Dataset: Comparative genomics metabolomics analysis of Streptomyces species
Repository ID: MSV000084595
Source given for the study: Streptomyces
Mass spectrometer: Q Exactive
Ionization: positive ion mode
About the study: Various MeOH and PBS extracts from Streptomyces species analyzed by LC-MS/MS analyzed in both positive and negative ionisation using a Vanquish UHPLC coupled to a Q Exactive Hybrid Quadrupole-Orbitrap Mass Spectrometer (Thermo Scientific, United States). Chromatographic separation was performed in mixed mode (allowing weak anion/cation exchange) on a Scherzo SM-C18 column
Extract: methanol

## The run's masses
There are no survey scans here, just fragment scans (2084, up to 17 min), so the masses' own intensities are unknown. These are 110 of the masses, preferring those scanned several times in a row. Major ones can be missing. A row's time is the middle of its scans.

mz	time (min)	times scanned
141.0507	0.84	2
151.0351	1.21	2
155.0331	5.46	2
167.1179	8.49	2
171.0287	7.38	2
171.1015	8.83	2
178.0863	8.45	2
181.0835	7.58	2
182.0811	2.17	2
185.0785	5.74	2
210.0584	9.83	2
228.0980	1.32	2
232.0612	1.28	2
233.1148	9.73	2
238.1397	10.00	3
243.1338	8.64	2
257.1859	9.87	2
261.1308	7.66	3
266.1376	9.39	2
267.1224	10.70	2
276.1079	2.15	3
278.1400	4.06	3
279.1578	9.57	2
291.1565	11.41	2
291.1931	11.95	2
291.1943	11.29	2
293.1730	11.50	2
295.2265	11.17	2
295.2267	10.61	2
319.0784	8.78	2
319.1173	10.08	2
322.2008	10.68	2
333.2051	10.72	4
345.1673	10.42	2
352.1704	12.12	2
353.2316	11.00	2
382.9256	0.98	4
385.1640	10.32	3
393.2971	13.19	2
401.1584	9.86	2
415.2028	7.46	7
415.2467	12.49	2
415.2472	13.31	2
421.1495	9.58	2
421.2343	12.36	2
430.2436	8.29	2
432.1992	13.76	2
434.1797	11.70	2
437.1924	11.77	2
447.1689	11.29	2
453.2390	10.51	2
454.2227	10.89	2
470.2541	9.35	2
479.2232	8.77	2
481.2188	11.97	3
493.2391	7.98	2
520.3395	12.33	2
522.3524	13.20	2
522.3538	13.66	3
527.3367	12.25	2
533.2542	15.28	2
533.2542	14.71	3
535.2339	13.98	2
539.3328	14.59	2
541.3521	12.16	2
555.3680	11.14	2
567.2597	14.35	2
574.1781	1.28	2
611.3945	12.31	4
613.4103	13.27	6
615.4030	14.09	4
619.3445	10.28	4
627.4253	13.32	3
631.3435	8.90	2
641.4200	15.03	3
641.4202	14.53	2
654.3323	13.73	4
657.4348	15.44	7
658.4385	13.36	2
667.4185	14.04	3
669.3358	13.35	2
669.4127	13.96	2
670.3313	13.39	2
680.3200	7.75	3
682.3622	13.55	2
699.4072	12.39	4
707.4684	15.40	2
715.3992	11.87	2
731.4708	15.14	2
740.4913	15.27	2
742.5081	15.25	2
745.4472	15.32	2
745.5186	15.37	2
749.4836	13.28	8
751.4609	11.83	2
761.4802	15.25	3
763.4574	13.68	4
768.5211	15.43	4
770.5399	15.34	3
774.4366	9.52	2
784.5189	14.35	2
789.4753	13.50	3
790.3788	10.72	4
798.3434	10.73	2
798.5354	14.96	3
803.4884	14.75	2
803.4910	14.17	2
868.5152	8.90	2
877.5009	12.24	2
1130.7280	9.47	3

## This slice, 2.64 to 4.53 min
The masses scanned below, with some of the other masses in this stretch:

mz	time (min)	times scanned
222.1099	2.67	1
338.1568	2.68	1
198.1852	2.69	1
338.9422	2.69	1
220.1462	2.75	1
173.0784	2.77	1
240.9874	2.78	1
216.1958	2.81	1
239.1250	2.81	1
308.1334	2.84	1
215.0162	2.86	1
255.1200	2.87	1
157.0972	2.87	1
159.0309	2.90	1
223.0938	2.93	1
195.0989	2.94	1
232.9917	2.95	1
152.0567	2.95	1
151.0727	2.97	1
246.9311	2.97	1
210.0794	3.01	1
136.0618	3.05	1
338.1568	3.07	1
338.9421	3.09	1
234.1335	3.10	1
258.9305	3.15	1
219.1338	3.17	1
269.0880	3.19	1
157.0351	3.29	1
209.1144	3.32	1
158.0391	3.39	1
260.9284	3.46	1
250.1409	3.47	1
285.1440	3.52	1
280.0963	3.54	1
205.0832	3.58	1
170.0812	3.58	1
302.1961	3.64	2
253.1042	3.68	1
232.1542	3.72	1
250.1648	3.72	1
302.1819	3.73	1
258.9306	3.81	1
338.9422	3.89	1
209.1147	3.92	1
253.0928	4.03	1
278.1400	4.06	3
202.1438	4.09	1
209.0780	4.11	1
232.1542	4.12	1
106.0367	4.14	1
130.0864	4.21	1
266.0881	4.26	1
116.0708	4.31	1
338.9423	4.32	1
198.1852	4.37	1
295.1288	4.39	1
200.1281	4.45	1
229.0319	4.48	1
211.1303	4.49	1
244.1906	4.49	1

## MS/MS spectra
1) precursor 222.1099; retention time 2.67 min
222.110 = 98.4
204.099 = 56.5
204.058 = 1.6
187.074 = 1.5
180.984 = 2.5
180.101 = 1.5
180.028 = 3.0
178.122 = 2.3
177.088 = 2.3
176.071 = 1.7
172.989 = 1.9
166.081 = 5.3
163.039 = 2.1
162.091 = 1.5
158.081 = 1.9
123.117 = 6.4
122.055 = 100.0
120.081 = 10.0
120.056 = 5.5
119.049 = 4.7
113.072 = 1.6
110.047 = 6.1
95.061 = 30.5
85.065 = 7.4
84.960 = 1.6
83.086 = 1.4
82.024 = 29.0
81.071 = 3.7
Best ion formula, uncertain: C10H17NNaO3+. Another ion of the same compound would help confirm this.

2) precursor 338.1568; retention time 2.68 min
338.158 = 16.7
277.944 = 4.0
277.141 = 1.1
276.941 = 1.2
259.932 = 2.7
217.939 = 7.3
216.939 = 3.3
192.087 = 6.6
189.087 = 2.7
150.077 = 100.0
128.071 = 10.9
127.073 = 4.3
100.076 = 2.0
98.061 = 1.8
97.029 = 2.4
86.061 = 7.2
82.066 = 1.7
Ion C13H20N7O4+, likely [M+H]+ of C13H19N7O4; structure open. (p = 0.81). Class: Purine nucleosides.
Peak formulas, by exact mass:
  338.158 C13H20N7O4+ (precursor)
  128.071 C6H10NO2+
  86.061 C4H8NO+

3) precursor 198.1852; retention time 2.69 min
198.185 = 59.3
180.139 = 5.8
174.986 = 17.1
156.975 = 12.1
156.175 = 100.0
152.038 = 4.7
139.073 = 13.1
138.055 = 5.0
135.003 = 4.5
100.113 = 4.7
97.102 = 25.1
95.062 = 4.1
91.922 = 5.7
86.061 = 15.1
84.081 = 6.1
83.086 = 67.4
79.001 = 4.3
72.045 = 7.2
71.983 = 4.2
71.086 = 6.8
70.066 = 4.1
Ion C12H24NO+, likely [M+H]+ of C12H23NO; structure open. (p = 0.84).
Peak formulas, by exact mass:
  198.185 C12H24NO+ (precursor)
  156.175 C10H22N+ (loss of C2H2O)
  100.113 C6H14N+ (loss of C6H10O)
  97.102 C7H13+ (loss of C5H11NO)
  86.061 C4H8NO+ (loss of C8H16)
  84.081 C5H10N+ (loss of C7H14O)
  83.086 C6H11+ (loss of C6H13NO)
  72.045 C3H6NO+ (loss of C9H18)
  71.086 C5H11+ (loss of C7H13NO)
  70.066 C4H8N+ (loss of C8H16O)

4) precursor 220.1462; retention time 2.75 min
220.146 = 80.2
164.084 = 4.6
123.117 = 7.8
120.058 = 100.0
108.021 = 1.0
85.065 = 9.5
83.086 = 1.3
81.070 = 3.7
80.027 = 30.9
Ion C11H23ClNO+, likely [M+H]+ of C11H22ClNO; structure open. (p = 0.80). Class: Piperidines.
Peak formulas, by exact mass:
  220.146 C11H23ClNO+ (precursor)
  164.084 C7H15ClNO+ (loss of C4H8)
  123.117 C9H15+
  120.058 C5H11ClN+ (loss of C6H12O)
  85.065 C5H9O+ (loss of C6H14ClN)
  80.027 C2H7ClN+ (loss of C9H16O)
Candidates for C11H22ClNO [M+H]+, with the chance of each:
  CC1(C)CC(O)CC(C)(C)N1CCCl (in silico), p=0.18
  none of these, p=0.82

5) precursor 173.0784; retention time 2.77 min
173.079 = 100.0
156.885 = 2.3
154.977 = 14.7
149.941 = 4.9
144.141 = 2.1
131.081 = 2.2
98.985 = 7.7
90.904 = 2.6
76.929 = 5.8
The ion is C6H14NaO4+. Another ion of the same compound would help confirm this.

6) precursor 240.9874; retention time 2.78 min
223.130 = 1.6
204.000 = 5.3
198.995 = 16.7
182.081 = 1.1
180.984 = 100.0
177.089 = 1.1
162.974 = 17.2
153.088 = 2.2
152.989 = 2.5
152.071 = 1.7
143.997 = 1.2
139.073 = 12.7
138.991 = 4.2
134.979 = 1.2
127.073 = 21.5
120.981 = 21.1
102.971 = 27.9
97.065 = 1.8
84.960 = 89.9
Likely inorganic or metal-containing ion. (p = 0.80)

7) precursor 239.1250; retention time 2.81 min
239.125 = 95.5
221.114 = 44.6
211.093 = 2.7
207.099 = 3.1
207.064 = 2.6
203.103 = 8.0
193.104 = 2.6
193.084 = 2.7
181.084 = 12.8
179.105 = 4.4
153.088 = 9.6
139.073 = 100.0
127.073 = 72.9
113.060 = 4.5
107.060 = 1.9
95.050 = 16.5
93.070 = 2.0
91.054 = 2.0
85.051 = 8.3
Mass differences fit H2O to 221.114. No confident formula. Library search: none.

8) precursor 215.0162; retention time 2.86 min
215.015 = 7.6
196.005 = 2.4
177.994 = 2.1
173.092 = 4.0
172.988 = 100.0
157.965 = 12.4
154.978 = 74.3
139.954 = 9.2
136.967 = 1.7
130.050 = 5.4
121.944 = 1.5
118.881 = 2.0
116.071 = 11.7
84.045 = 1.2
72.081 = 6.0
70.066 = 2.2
Best ion formula, uncertain: C6H8NaO7+. This spectrum alone may not be enough to confirm it. Some main peaks are unassigned, so the spectrum may be mixed.

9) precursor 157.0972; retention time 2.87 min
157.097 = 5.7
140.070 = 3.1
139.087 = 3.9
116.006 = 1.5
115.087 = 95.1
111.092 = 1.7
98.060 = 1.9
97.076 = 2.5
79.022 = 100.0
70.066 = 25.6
Ion C7H13N2O2+, likely [M+H]+ of C7H12N2O2; structure open. (p = 0.78).
Peak formulas, by exact mass:
  157.097 C7H13N2O2+ (precursor)
  115.087 C5H11N2O+ (loss of C2H2O)
  70.066 C4H8N+ (loss of C3H5NO2)
Candidates for C7H12N2O2 [M+H]+, with the chance of each:
  CC(=O)NC1CCCNC1=O, p=0.33
  none of these, p=0.67

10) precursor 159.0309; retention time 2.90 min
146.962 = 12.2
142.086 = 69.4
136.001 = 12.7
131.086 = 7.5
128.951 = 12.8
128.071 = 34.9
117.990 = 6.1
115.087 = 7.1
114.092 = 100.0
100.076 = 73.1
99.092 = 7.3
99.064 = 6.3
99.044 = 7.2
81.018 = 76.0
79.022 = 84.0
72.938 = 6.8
No confident formula. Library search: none.

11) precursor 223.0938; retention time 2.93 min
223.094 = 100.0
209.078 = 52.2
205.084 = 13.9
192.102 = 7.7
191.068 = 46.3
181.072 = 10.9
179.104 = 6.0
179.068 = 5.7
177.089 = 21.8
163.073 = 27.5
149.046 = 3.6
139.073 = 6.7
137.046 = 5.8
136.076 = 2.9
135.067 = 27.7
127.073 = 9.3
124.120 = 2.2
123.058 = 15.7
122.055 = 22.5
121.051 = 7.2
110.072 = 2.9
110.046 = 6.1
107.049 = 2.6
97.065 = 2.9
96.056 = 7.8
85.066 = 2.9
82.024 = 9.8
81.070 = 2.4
Ion C8H11N6O2+, likely [M+H]+ of C8H10N6O2; structure open. (p = 0.81).
Peak formulas, by exact mass:
  223.094 C8H11N6O2+ (precursor)
  209.078 C7H9N6O2+ (loss of CH2)
  205.084 C8H9N6O+ (loss of H2O)
  191.068 C7H7N6O+ (loss of CH4O)
  181.072 C7H9N4O2+ (loss of CH2N2)
  179.104 C7H11N6+ (loss of CO2)
  179.068 C6H7N6O+ (loss of C2H4O)
  177.089 C7H9N6+ (loss of CH2O2)
  163.073 C6H7N6+ (loss of C2H4O2)
  149.046 C6H5N4O+ (loss of C2H6N2O)
  137.046 C5H5N4O+ (loss of C3H6N2O)
  135.067 C6H7N4+ (loss of C2H4N2O2)
  121.051 C5H5N4+ (loss of C3H6N2O2)
  110.072 C5H8N3+ (loss of C3H3N3O2)
  96.056 C4H6N3+ (loss of C4H5N3O2)

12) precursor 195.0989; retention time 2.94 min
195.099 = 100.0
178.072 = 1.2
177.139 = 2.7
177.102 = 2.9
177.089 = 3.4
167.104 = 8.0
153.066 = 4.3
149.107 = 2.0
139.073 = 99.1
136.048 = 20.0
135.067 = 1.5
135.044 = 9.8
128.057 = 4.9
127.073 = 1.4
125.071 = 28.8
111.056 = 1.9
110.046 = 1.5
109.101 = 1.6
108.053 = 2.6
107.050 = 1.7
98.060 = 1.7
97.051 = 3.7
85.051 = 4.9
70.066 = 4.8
Best ion formula, uncertain: C7H11N6O+. Another ion of the same compound would help confirm this. (p = 0.73).
Peak formulas, by exact mass:
  195.099 C7H11N6O+ (precursor)
  167.104 C6H11N6+ (loss of CO)
  70.066 C4H8N+ (loss of C3H3N5O)

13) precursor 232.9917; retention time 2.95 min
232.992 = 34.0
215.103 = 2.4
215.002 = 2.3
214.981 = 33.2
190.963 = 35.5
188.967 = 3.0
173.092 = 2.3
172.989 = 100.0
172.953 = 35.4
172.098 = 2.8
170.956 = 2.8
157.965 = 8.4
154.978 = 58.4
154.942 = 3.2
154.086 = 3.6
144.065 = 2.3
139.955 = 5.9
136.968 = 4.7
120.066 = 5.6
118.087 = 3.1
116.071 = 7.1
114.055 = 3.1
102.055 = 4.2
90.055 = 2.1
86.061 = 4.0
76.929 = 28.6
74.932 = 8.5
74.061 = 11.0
Likely inorganic or metal-containing ion. (p = 0.80)

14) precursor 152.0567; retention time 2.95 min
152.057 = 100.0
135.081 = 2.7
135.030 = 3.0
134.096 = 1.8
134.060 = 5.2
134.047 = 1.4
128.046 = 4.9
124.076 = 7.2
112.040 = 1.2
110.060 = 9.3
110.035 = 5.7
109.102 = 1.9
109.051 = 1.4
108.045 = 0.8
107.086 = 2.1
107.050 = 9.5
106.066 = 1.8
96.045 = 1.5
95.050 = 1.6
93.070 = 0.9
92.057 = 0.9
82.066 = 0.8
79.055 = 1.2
Mass differences fit NH3 to 135.030, H2O to 134.047, HNCO to 109.051. Fragments with one fitting formula: 135.030 C5H3N4O+, 134.047 C5H4N5+, 112.040 C5H6NO2+, 110.060 C6H8NO+, 110.035 C4H4N3O+, 109.051 C4H5N4+, 108.045 C6H6NO+, 107.050 C7H7O+, 106.066 C7H8N+, 96.045 C5H6NO+, 95.050 C6H7O+, 82.066 C5H8N+. No confident formula. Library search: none.

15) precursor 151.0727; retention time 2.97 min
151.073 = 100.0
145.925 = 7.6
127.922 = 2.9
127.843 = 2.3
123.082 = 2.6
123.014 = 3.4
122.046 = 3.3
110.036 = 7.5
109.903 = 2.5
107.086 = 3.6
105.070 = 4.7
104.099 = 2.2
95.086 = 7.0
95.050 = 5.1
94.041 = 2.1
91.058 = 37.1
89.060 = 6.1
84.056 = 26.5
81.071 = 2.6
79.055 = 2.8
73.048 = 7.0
Fragments with one fitting formula: 89.060 C4H9O2+, 84.056 C3H6N3+. No confident formula. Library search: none.

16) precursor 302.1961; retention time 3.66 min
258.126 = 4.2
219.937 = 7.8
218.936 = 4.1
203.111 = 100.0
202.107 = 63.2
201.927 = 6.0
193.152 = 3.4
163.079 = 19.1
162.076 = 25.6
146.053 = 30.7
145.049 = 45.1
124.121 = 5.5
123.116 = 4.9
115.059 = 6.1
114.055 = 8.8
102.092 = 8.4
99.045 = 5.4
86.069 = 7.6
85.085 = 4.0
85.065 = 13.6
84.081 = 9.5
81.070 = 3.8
Best ion formula, uncertain: C15H28NO5+. Some main peaks are unassigned, so the spectrum may be mixed.

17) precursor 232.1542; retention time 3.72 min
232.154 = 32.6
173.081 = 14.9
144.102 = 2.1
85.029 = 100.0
The ion is C11H22NO4+. (p = 1.00).
Peak formulas, by exact mass:
  232.154 C11H22NO4+ (precursor)
  173.081 C8H13O4+ (loss of C3H9N)
  85.029 C4H5O2+ (loss of C7H17NO2)

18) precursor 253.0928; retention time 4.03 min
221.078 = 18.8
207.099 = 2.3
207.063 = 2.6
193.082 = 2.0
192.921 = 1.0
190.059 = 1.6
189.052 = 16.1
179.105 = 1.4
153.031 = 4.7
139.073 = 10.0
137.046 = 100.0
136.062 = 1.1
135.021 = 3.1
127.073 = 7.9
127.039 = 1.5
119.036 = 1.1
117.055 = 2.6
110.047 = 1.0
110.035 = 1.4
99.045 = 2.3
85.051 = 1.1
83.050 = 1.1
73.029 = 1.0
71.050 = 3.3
Ion C10H13N4O4+, likely [M+H]+ of C10H12N4O4; structure open. (p = 0.99).
Peak formulas, by exact mass:
  137.046 C5H5N4O+ (loss of C5H8O3)

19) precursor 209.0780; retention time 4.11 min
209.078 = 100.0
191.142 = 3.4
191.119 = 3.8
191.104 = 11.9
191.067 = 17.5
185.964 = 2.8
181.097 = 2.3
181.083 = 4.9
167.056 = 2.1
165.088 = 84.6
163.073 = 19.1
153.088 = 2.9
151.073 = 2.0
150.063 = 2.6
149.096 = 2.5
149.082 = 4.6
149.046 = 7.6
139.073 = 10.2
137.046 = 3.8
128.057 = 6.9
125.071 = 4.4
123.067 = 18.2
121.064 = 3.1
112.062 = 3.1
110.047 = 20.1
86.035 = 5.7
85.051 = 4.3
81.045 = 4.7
Best ion formula, uncertain: C7H9N6O2+. (p = 0.65).
Peak formulas, by exact mass:
  209.078 C7H9N6O2+ (precursor)
  191.067 C7H7N6O+ (loss of H2O)
  165.088 C6H9N6+ (loss of CO2)
  163.073 C6H7N6+ (loss of CH2O2)
  149.046 C6H5N4O+ (loss of CH4N2O)
  137.046 C5H5N4O+ (loss of C2H4N2O)
  123.067 C5H7N4+ (loss of C2H2N2O2)
  81.045 C4H5N2+ (loss of C3H4N4O2)

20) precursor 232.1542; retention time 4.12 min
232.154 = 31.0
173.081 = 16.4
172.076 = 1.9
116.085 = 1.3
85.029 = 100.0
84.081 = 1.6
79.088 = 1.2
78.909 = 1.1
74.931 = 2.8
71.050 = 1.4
The ion is C11H22NO4+. (p = 1.00). Class: Fatty Acyls.
Peak formulas, by exact mass:
  232.154 C11H22NO4+ (precursor)
  173.081 C8H13O4+ (loss of C3H9N)
  85.029 C4H5O2+ (loss of C7H17NO2)

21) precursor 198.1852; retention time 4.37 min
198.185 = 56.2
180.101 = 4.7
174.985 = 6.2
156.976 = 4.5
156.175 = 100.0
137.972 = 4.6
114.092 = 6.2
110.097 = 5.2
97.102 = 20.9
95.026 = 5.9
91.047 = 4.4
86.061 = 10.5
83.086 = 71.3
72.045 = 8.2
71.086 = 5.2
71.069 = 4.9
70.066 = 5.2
Ion C12H24NO+, likely [M+H]+ of C12H23NO; structure open. (p = 0.85).
Peak formulas, by exact mass:
  198.185 C12H24NO+ (precursor)
  156.175 C10H22N+ (loss of C2H2O)
  114.092 C6H12NO+ (loss of C6H12)
  110.097 C7H12N+ (loss of C5H12O)
  97.102 C7H13+ (loss of C5H11NO)
  86.061 C4H8NO+ (loss of C8H16)
  83.086 C6H11+ (loss of C6H13NO)
  72.045 C3H6NO+ (loss of C9H18)
  71.086 C5H11+ (loss of C7H13NO)
  70.066 C4H8N+ (loss of C8H16O)

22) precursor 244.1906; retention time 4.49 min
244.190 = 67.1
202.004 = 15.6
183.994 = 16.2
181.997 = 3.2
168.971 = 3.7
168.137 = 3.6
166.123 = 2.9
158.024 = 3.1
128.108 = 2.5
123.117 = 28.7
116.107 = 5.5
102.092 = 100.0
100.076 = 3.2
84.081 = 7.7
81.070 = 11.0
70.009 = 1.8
The ion is C13H26NO3+. (p = 1.00).
Peak formulas, by exact mass:
  244.190 C13H26NO3+ (precursor)
  123.117 C9H15+ (loss of C4H11NO3)
  81.070 C6H9+ (loss of C7H17NO3)

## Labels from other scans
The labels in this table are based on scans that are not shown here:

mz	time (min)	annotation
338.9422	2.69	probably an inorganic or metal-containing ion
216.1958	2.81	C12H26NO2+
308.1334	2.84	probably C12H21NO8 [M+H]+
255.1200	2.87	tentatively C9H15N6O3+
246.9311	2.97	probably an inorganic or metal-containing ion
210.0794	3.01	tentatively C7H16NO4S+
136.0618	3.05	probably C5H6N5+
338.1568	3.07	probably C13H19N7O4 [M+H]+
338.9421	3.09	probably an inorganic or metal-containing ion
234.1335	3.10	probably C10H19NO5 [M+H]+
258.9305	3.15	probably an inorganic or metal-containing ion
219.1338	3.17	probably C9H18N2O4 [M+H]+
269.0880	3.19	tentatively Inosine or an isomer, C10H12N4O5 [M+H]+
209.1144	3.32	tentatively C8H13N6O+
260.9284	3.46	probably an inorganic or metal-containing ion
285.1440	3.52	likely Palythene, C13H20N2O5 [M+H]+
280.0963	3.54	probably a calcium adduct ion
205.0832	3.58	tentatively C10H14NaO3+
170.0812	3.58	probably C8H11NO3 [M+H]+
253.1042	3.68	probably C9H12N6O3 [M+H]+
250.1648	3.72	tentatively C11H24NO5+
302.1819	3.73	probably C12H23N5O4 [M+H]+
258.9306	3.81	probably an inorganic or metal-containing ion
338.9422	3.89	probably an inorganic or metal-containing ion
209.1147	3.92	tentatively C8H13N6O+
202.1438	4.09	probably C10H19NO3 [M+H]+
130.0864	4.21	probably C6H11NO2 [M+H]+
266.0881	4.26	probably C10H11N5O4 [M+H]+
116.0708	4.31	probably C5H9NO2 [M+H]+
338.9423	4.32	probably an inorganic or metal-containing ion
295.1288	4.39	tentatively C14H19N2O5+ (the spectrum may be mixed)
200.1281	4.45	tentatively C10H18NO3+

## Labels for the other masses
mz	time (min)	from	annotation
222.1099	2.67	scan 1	tentatively C10H17NNaO3+
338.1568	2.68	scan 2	probably C13H19N7O4 [M+H]+
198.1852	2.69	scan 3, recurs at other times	probably C12H23NO [M+H]+ (perhaps background, or a peak's tail)
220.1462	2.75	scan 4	probably C11H22ClNO [M+H]+
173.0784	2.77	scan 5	probably C6H14NaO4+
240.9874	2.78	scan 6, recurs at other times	probably an inorganic or metal-containing ion (perhaps background, or a peak's tail)
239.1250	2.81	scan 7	not assigned
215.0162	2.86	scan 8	tentatively C6H8NaO7+ (the spectrum may be mixed)
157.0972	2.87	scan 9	probably C7H12N2O2 [M+H]+
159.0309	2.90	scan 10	not assigned
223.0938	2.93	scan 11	probably C8H10N6O2 [M+H]+
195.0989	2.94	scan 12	tentatively C7H11N6O+
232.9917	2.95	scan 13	probably an inorganic or metal-containing ion
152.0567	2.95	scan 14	not assigned
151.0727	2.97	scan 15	not assigned
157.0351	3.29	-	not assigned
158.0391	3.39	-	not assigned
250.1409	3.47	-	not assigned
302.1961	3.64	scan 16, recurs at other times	tentatively C15H28NO5+ (the spectrum may be mixed) (perhaps background, or a peak's tail)
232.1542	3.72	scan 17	C11H22NO4+
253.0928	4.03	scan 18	probably C10H12N4O4 [M+H]+
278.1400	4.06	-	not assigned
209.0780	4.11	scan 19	tentatively C7H9N6O2+
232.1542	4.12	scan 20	C11H22NO4+
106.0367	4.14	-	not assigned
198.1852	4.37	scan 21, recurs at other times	probably C12H23NO [M+H]+ (perhaps background, or a peak's tail)
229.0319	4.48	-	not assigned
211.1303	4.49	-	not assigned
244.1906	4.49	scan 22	C13H26NO3+